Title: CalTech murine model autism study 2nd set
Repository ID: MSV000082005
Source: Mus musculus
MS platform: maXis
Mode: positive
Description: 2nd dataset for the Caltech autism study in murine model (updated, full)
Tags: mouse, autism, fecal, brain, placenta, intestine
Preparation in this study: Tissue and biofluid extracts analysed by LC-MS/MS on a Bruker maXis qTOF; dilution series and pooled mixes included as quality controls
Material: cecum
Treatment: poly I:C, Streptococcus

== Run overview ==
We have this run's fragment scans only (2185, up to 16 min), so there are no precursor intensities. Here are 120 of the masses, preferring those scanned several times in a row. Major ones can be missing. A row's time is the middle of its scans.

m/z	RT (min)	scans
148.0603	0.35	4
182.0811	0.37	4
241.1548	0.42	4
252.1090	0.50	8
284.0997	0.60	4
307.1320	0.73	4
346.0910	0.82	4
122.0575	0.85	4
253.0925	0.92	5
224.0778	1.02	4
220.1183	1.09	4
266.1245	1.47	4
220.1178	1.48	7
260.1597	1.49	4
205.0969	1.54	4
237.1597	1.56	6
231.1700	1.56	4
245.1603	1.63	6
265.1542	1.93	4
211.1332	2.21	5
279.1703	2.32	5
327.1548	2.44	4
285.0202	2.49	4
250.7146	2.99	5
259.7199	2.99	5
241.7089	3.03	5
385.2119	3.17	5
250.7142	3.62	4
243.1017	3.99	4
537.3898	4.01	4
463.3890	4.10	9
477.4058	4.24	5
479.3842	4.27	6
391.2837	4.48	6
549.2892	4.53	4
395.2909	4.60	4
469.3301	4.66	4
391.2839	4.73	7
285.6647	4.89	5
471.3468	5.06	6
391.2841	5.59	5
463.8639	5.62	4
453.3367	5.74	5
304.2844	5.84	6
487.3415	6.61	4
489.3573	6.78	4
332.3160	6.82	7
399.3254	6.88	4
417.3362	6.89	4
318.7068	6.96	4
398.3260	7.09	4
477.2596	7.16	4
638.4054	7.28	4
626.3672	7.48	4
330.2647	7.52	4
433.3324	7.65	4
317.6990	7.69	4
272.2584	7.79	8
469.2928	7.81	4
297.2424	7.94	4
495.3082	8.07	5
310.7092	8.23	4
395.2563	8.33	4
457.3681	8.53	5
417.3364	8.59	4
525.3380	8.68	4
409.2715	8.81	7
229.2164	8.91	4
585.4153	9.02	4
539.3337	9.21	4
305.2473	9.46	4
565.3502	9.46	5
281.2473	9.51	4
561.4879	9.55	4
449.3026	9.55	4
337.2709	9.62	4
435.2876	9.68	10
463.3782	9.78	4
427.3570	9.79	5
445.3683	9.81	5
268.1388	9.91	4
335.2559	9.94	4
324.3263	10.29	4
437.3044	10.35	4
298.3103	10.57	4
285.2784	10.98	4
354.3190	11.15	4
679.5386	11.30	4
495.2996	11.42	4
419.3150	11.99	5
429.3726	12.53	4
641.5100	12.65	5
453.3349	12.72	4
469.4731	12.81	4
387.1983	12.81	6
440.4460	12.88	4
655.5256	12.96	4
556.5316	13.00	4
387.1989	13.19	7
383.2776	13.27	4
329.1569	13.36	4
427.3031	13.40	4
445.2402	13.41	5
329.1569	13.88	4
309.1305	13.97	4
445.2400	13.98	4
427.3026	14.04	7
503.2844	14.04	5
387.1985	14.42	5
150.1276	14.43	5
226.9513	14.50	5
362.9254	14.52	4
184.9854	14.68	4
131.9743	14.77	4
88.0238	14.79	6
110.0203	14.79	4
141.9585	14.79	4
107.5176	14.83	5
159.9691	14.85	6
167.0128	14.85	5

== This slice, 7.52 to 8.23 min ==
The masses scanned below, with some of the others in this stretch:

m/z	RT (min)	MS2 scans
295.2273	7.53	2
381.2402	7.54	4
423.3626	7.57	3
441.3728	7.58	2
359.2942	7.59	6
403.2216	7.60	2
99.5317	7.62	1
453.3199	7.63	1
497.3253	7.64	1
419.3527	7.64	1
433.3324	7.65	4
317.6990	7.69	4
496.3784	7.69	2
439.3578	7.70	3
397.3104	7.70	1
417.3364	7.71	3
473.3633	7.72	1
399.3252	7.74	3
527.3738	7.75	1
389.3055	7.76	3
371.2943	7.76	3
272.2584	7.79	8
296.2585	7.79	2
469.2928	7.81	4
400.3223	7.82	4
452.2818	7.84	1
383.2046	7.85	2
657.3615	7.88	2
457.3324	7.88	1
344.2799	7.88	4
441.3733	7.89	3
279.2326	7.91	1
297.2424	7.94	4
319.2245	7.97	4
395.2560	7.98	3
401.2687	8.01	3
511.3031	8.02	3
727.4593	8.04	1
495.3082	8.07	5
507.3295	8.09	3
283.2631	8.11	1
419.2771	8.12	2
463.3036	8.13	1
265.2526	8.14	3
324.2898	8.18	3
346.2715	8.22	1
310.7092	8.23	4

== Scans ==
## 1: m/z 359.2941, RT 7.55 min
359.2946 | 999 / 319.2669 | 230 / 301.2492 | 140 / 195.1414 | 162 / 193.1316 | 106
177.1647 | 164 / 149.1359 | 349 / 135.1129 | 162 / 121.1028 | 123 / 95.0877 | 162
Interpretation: Ion formula probably C24H39O2+. Much of the strong signal is not assigned to this ion.

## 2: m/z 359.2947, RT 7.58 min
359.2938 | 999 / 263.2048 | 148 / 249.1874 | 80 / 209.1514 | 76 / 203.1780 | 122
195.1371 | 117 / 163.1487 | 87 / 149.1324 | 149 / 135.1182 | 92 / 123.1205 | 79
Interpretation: The ion is C24H39O2+.

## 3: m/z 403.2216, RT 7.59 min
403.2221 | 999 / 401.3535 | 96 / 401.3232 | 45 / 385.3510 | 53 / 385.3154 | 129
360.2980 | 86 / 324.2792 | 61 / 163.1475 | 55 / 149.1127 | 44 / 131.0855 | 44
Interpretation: Ion formula probably C18H37NaO6P+. Another ion of the same compound would help confirm this.

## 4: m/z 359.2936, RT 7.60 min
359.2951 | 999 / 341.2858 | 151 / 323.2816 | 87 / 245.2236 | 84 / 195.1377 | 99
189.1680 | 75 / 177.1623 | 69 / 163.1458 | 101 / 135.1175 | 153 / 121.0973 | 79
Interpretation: The ion is C24H39O2+.

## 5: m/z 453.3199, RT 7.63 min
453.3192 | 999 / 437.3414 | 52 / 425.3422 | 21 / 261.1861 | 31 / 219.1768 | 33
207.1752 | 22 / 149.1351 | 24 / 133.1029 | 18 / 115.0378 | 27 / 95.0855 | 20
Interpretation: Ion formula probably C24H46NaO6+. The call may need more than this one scan.

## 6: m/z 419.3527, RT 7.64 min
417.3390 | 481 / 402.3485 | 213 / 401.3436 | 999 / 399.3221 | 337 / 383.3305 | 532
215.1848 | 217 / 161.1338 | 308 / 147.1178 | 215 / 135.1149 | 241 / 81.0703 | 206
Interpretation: The ion is C27H47O3+.

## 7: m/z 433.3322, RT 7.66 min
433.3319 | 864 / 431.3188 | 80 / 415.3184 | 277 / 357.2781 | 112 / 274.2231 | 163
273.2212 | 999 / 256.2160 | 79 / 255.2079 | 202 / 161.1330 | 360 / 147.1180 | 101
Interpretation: The ion is C27H45O4+.
Assigned peaks:
147.1180 C11H15+
161.1330 C12H17+
273.2212 C19H29O+
357.2781 C24H37O2+ (C3H8O2 lost)
415.3184 C27H43O3+ (H2O lost)
433.3319 C27H45O4+ (precursor)

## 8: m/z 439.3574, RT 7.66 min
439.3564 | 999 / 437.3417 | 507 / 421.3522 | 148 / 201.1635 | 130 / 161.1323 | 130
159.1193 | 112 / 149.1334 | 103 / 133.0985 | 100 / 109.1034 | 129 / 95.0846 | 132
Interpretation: The ion is C30H47O2+.
Assigned peaks:
95.0846 C7H11+
149.1334 C11H17+
161.1323 C12H17+
201.1635 C15H21+
439.3564 C30H47O2+ (precursor)

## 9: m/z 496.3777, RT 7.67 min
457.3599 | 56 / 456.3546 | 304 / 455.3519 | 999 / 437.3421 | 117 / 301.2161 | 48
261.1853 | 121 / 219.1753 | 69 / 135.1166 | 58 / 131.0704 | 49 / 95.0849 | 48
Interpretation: Ion formula probably C32H50NO3+. Another ion of the same compound would help confirm this.
Assigned peaks:
95.0849 C7H11+
131.0704 C6H11O3+
135.1166 C10H15+
219.1753 C15H23O+
261.1853 C17H25O2+
301.2161 C20H29O2+
437.3421 C30H45O2+ (C2H5NO lost)
455.3519 C30H47O3+ (C2H3N lost)

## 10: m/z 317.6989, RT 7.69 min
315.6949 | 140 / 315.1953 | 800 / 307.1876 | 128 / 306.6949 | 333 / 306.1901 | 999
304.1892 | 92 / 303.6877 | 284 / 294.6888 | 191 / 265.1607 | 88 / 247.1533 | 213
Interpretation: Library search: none. Formula: undetermined.

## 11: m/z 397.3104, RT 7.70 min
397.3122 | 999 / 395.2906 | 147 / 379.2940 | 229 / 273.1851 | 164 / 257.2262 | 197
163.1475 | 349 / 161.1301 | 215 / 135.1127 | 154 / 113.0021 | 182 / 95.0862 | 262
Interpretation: Ion formula probably C27H41O2+. May be an in-source fragment.

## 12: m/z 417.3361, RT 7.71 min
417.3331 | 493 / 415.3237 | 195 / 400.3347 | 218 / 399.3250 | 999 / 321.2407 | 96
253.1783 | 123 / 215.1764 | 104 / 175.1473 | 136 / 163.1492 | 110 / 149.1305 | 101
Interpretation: The ion is C27H45O3+.
Assigned peaks:
163.1492 C12H19+
175.1473 C13H19+
253.1783 C15H25O3+
321.2407 C20H33O3+ (C7H12 lost)
399.3250 C27H43O2+ (H2O lost)
400.3347 C27H44O2+•
417.3331 C27H45O3+ (precursor)

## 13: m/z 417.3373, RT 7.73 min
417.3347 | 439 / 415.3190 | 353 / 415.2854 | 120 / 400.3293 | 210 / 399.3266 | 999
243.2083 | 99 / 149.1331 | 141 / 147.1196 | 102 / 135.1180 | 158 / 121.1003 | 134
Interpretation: The ion is C27H45O3+.
Assigned peaks:
121.1003 C9H13+
135.1180 C10H15+
149.1331 C11H17+
399.3266 C27H43O2+ (H2O lost)
417.3347 C27H45O3+ (precursor)
Chance of each structure:
3beta,7beta-Dihydroxy-5beta-cholestan-26-oic acid, CC(CCCC(C)C1CCC2C3C(O)CC4CC(O)CCC4(C)C3CCC12C)C(=O)O as [M+H-H2O]+, p=14%
3beta,12alpha-Dihydroxy-5beta-cholestan-26-oic acid, CC(CCCC(C)C1CCC2C3CCC4CC(O)CCC4(C)C3CC(O)C12C)C(=O)O as [M+H-H2O]+, p=5%
3-hydroxy-5-cholestenoic acid, CC(CCCC(C)C1CCC2C3CC=C4CC(O)CCC4(C)C3CCC12C)C(=O)O as [M+H]+, p=4%
none of these, p=77%

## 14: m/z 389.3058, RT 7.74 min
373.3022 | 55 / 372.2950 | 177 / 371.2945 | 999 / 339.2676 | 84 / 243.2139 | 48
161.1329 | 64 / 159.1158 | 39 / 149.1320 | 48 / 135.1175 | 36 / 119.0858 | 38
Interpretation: The ion is C25H41O3+. Likely class: Steroids and steroid derivatives.
Assigned peaks:
149.1320 C11H17+
161.1329 C12H17+
339.2676 C24H35O+
371.2945 C25H39O2+ (H2O lost)

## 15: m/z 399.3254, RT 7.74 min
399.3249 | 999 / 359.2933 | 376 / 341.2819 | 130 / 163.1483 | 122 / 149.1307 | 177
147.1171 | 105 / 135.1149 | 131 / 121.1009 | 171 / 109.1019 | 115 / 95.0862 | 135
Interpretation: The ion is C27H43O2+.
Assigned peaks:
95.0862 C7H11+
109.1019 C8H13+
121.1009 C9H13+
147.1171 C11H15+
163.1483 C12H19+
341.2819 C24H37O+ (C3H6O lost)
359.2933 C24H39O2+ (C3H4 lost)
399.3249 C27H43O2+ (precursor)

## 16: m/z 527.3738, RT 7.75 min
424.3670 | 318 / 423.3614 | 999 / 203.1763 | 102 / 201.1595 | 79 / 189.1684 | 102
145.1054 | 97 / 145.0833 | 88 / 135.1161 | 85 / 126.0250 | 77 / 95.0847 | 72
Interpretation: Ion formula probably C33H51O5+.
Assigned peaks:
95.0847 C7H11+
135.1161 C10H15+
423.3614 C30H47O+

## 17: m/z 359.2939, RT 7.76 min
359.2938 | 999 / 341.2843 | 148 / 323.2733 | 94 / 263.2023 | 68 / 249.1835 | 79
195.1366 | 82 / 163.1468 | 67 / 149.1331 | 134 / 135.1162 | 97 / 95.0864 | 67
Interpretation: The ion is C24H39O2+.
Assigned peaks:
95.0864 C7H11+
135.1162 C10H15+
149.1331 C11H17+
249.1835 C16H25O2+
263.2023 C17H27O2+ (C7H12 lost)
323.2733 C24H35+ (2 H2O lost)
341.2843 C24H37O+ (H2O lost)
359.2938 C24H39O2+ (precursor)

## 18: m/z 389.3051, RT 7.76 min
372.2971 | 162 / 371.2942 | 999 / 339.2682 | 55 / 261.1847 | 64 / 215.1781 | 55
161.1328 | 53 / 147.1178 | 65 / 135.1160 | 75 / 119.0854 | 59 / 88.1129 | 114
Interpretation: The ion is C25H41O3+.
Assigned peaks:
119.0854 C9H11+
135.1160 C10H15+
147.1178 C11H15+
161.1328 C12H17+
261.1847 C17H25O2+
339.2682 C24H35O+
371.2942 C25H39O2+ (H2O lost)

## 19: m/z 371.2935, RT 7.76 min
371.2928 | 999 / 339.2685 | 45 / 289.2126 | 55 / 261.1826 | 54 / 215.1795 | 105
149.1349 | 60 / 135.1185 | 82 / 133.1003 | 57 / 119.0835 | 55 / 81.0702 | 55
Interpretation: [M+H-2H2O]+ of C25H42O4; a weak lead is Methyl Deoxycholate, COC(=O)CCC(C)C1CCC2C3CCC4CC(O)CCC4(C)C3CC(O)C12C or something close to it.

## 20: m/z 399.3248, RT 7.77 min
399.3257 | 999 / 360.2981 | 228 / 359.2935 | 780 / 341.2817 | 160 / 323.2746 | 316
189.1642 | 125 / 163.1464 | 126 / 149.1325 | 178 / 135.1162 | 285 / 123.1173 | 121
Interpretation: Tentatively the lipid FA 27:6 (C27H42O2, [M+H]+). A better scan would help confirm this.
Assigned peaks:
123.1173 C9H15+
135.1162 C10H15+
149.1325 C11H17+
189.1642 C14H21+
323.2746 C24H35+ (C3H8O2 lost)
359.2935 C24H39O2+ (C3H4 lost)
399.3257 C27H43O2+ (precursor)

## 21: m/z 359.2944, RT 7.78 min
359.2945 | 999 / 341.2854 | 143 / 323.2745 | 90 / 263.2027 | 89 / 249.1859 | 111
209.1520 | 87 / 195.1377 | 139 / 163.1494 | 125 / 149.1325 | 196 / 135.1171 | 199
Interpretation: The ion is C24H39O2+. Likely class: Steroids and steroid derivatives.
Assigned peaks:
135.1171 C10H15+
149.1325 C11H17+
163.1494 C12H19+
195.1377 C12H19O2+
249.1859 C16H25O2+
263.2027 C17H27O2+ (C7H12 lost)
323.2745 C24H35+ (2 H2O lost)
341.2854 C24H37O+ (H2O lost)
359.2945 C24H39O2+ (precursor)

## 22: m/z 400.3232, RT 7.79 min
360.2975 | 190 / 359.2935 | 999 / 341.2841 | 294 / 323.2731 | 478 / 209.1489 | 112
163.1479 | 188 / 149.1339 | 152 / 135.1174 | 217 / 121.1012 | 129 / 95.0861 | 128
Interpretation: The ion is C26H42NO2+.
Assigned peaks:
95.0861 C7H11+
121.1012 C9H13+
135.1174 C10H15+
149.1339 C11H17+
163.1479 C12H19+
323.2731 C24H35+ (C2H7NO2 lost)
341.2841 C24H37O+ (C2H5NO lost)
359.2935 C24H39O2+ (C2H3N lost)

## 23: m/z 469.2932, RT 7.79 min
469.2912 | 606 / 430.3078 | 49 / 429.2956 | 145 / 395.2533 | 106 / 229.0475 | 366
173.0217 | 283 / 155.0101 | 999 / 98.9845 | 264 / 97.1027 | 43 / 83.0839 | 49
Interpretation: Lipid LPG O-16:1 (C22H45O8P, [M+H]+); chains and positions are not fixed.
Assigned peaks:
98.9845 H4O4P+
155.0101 C3H8O5P+
173.0217 C3H10O6P+
229.0475 C6H14O7P+
395.2533 C19H40O6P+ (C3H6O2 lost)
469.2912 C22H46O8P+ (precursor)

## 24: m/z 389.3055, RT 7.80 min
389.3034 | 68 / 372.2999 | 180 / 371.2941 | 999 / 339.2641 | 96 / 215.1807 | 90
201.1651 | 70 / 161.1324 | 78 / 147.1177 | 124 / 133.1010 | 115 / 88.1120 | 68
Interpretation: Appears at about the same time as scan 19, and the two masses fit one molecule, C25H42O4, as [M+H-2H2O]+ there and [M+H-H2O]+ here. So this ion is probably C25H41O3+.
Assigned peaks:
133.1010 C10H13+
147.1177 C11H15+
161.1324 C12H17+
201.1651 C15H21+
215.1807 C16H23+
371.2941 C25H39O2+ (H2O lost)
389.3034 C25H41O3+ (precursor)

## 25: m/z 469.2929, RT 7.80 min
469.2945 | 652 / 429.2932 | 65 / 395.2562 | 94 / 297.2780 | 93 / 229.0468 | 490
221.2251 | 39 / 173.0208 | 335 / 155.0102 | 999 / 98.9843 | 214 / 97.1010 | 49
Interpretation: Lipid LPG O-16:1 (C22H45O8P, [M+H]+); chains and positions are not fixed.
Assigned peaks:
97.1010 C7H13+
98.9843 H4O4P+
155.0102 C3H8O5P+
173.0208 C3H10O6P+
229.0468 C6H14O7P+
297.2780 C19H37O2+
395.2562 C19H40O6P+ (C3H6O2 lost)
469.2945 C22H46O8P+ (precursor)

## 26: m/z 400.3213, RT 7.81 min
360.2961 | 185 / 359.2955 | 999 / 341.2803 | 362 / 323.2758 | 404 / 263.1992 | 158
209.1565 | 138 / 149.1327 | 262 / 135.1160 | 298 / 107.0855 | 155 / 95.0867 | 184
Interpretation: The ion is C26H42NO2+. Likely class: Steroids and steroid derivatives.
Assigned peaks:
95.0867 C7H11+
107.0855 C8H11+
135.1160 C10H15+
149.1327 C11H17+
263.1992 C17H27O2+
323.2758 C24H35+ (C2H7NO2 lost)
359.2955 C24H39O2+ (C2H3N lost)

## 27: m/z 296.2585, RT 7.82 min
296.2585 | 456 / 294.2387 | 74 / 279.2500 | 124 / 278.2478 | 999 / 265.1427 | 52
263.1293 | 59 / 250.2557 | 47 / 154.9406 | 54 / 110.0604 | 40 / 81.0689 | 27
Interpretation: Ion formula probably C18H34NO2+.
Assigned peaks:
278.2478 C18H32NO+ (H2O lost)
296.2585 C18H34NO2+ (precursor)

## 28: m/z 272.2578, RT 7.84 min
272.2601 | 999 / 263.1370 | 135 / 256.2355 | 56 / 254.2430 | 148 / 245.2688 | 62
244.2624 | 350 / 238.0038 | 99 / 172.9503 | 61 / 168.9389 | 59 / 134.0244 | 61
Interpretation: Ion formula probably C16H34NO2+.

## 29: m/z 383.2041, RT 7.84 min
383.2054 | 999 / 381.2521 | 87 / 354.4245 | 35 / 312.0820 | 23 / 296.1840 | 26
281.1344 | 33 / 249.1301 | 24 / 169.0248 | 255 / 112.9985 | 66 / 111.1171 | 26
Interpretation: Ion formula probably C18H32NaO7+.

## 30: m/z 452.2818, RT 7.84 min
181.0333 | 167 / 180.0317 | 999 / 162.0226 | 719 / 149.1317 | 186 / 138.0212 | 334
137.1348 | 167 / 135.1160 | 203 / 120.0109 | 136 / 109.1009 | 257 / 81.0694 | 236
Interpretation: Ion formula probably C25H42NO4S+. A better scan would help confirm this.
Assigned peaks:
81.0694 C6H9+
109.1009 C8H13+
120.0109 C3H6NO2S+
135.1160 C10H15+
138.0212 C3H8NO3S+
149.1317 C11H17+
162.0226 C5H8NO3S+
180.0317 C5H10NO4S+
Chance of each structure for C25H41NO4S [M+H]+:
CC(=O)NC(CS(=O)CC=C(C)CCC=C(C)CCC=C(C)CCC=C(C)C)C(=O)O, p=10%
none of these, p=90%

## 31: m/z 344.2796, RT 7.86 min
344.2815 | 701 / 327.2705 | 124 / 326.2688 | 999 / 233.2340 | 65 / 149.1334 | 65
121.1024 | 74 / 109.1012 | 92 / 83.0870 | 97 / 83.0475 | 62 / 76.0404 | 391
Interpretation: The ion is C19H38NO4+.
Assigned peaks:
76.0404 C2H6NO2+
109.1012 C8H13+
121.1024 C9H13+
149.1334 C11H17+
326.2688 C19H36NO3+ (H2O lost)
344.2815 C19H38NO4+ (precursor)

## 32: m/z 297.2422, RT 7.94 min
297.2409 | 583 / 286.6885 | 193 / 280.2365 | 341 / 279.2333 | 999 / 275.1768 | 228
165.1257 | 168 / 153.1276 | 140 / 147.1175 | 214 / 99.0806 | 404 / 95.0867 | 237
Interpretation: The ion is C18H33O3+.
Assigned peaks:
95.0867 C7H11+
99.0806 C6H11O+
147.1175 C11H15+
153.1276 C10H17O+
279.2333 C18H31O2+ (H2O lost)
297.2409 C18H33O3+ (precursor)

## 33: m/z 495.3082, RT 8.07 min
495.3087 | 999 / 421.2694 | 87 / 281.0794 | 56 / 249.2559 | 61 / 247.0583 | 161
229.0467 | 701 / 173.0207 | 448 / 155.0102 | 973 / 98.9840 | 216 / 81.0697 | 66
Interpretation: Likely the lipid LPG O-18:2 (C24H47O8P, [M+H]+).
Assigned peaks:
81.0697 C6H9+
98.9840 H4O4P+
155.0102 C3H8O5P+
173.0207 C3H10O6P+
229.0467 C6H14O7P+
247.0583 C6H16O8P+
281.0794 C10H18O7P+
421.2694 C21H42O6P+ (C3H6O2 lost)
495.3087 C24H48O8P+ (precursor)

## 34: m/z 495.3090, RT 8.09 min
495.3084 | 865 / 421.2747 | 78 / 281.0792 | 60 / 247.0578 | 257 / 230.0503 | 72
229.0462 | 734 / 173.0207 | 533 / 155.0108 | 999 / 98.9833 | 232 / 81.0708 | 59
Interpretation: Likely the lipid LPG O-18:2 (C24H47O8P, [M+H]+).
Assigned peaks:
81.0708 C6H9+
98.9833 H4O4P+
155.0108 C3H8O5P+
173.0207 C3H10O6P+
229.0462 C6H14O7P+
247.0578 C6H16O8P+
281.0792 C10H18O7P+
421.2747 C21H42O6P+ (C3H6O2 lost)
495.3084 C24H48O8P+ (precursor)

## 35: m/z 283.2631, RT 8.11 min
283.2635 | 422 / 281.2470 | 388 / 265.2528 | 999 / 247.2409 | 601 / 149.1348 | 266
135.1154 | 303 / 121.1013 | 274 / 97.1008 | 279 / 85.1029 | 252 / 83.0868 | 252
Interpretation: Ion C18H35O2+, likely [M+H]+ of C18H34O2; structure open.
Assigned peaks:
83.0868 C6H11+
97.1008 C7H13+
121.1013 C9H13+
247.2409 C18H31+ (2 H2O lost)
265.2528 C18H33O+ (H2O lost)
283.2635 C18H35O2+ (precursor)

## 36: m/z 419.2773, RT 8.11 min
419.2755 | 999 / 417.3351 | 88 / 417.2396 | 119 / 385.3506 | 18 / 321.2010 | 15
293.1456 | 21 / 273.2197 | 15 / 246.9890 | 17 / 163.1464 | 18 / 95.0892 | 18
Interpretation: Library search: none. Formula: undetermined. Precursor loses C6H10O4 to 273.2197.

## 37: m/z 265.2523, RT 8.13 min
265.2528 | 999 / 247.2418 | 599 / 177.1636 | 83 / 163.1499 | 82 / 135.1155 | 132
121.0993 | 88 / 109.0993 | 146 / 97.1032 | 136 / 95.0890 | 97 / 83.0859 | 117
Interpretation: Comes out with scan 35, and together they fit one molecule, C18H34O2, as [M+H]+ there and [M+H-H2O]+ here. The ion is then C18H33O+.
Assigned peaks:
83.0859 C6H11+
177.1636 C13H21+ (C5H12O lost)
247.2418 C18H31+ (H2O lost)
265.2528 C18H33O+ (precursor)

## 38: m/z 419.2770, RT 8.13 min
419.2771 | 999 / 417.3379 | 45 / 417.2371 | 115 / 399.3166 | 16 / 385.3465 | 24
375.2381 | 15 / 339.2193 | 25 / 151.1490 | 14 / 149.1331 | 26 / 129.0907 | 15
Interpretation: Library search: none. Formula: undetermined. Low-mass fragments fit 151.1490 C11H19+, 149.1331 C11H17+.

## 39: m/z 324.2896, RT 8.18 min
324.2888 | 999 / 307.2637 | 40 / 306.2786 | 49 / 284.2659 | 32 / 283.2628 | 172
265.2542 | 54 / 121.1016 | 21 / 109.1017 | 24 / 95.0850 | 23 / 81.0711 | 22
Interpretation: The ion is C20H38NO2+.
Assigned peaks:
81.0711 C6H9+
95.0850 C7H11+
109.1017 C8H13+
121.1016 C9H13+
265.2542 C18H33O+ (C2H5NO lost)
283.2628 C18H35O2+ (C2H3N lost)
306.2786 C20H36NO+ (H2O lost)
307.2637 C20H35O2+ (NH3 lost)
324.2888 C20H38NO2+ (precursor)

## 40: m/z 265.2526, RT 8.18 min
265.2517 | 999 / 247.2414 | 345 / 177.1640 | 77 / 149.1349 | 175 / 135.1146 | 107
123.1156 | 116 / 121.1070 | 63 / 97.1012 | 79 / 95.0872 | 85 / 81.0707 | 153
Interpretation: Appears at about the same time as scan 35, and together they fit one molecule, C18H34O2, as [M+H]+ there and [M+H-H2O]+ here. The ion is then C18H33O+.

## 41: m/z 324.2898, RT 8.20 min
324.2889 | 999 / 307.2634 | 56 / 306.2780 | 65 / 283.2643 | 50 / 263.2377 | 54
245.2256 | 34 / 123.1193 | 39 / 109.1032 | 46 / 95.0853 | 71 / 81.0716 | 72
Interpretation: The ion is C20H38NO2+.
Assigned peaks:
95.0853 C7H11+
245.2256 C18H29+
263.2377 C18H31O+ (C2H7NO lost)
283.2643 C18H35O2+ (C2H3N lost)
306.2780 C20H36NO+ (H2O lost)
307.2634 C20H35O2+ (NH3 lost)
324.2889 C20H38NO2+ (precursor)

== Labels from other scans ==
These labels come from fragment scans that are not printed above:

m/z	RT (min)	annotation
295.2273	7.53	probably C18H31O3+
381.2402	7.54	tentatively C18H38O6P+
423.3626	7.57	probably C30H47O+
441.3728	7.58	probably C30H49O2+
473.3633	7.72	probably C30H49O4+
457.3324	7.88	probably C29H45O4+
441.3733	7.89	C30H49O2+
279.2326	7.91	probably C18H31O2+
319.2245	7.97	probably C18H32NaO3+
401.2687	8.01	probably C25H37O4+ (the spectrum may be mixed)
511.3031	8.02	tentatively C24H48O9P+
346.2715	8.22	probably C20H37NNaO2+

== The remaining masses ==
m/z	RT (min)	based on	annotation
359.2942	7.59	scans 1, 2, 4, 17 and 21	tentatively C24H39O2+ (the spectrum may be mixed)
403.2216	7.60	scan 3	tentatively C18H37NaO6P+
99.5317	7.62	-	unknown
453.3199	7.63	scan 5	tentatively C24H46NaO6+
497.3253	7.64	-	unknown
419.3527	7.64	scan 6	probably C27H47O3+
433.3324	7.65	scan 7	C27H45O4+
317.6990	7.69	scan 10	unknown
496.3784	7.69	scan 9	tentatively C32H50NO3+
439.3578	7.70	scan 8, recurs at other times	C30H47O2+ (perhaps background, or a peak's tail)
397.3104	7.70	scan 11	tentatively C27H41O2+
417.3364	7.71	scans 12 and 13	C27H45O3+
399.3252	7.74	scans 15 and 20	tentatively FA 27:6, C27H42O2 [M+H]+
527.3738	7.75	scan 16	tentatively C33H51O5+
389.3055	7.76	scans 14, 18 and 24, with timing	probably [M+H-H2O]+ of the molecule that gives 371.2943 (tentatively Methyl Deoxycholate or an isomer)
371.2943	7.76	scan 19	tentatively Methyl Deoxycholate or an isomer, C25H42O4 [M+H-2H2O]+
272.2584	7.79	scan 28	tentatively C16H34NO2+
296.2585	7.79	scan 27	tentatively C18H34NO2+
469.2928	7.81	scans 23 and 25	LPG O-16:1, C22H45O8P [M+H]+
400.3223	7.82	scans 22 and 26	C26H42NO2+
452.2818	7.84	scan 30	tentatively C25H42NO4S+
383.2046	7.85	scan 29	tentatively C18H32NaO7+
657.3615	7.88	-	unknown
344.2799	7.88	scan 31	C19H38NO4+
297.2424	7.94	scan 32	C18H33O3+
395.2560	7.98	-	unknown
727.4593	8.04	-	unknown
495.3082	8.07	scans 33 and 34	likely LPG O-18:2, C24H47O8P [M+H]+
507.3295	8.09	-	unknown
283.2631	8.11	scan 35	probably C18H34O2 [M+H]+
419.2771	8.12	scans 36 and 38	unknown
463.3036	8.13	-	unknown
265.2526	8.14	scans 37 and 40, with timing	probably [M+H-H2O]+ of the molecule that gives 283.2631 (C18H34O2)
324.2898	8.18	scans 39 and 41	C20H38NO2+
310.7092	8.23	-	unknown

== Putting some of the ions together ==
- At 7.76 min, 2 masses probably come from one molecule, tentatively Methyl Deoxycholate or an isomer (C25H42O4): 371.2943 [M+H-2H2O]+ and 389.3055 [M+H-H2O]+.
- At 8.11 min, 2 masses probably come from one molecule, C18H34O2: 283.2631 [M+H]+ and 265.2526 [M+H-H2O]+.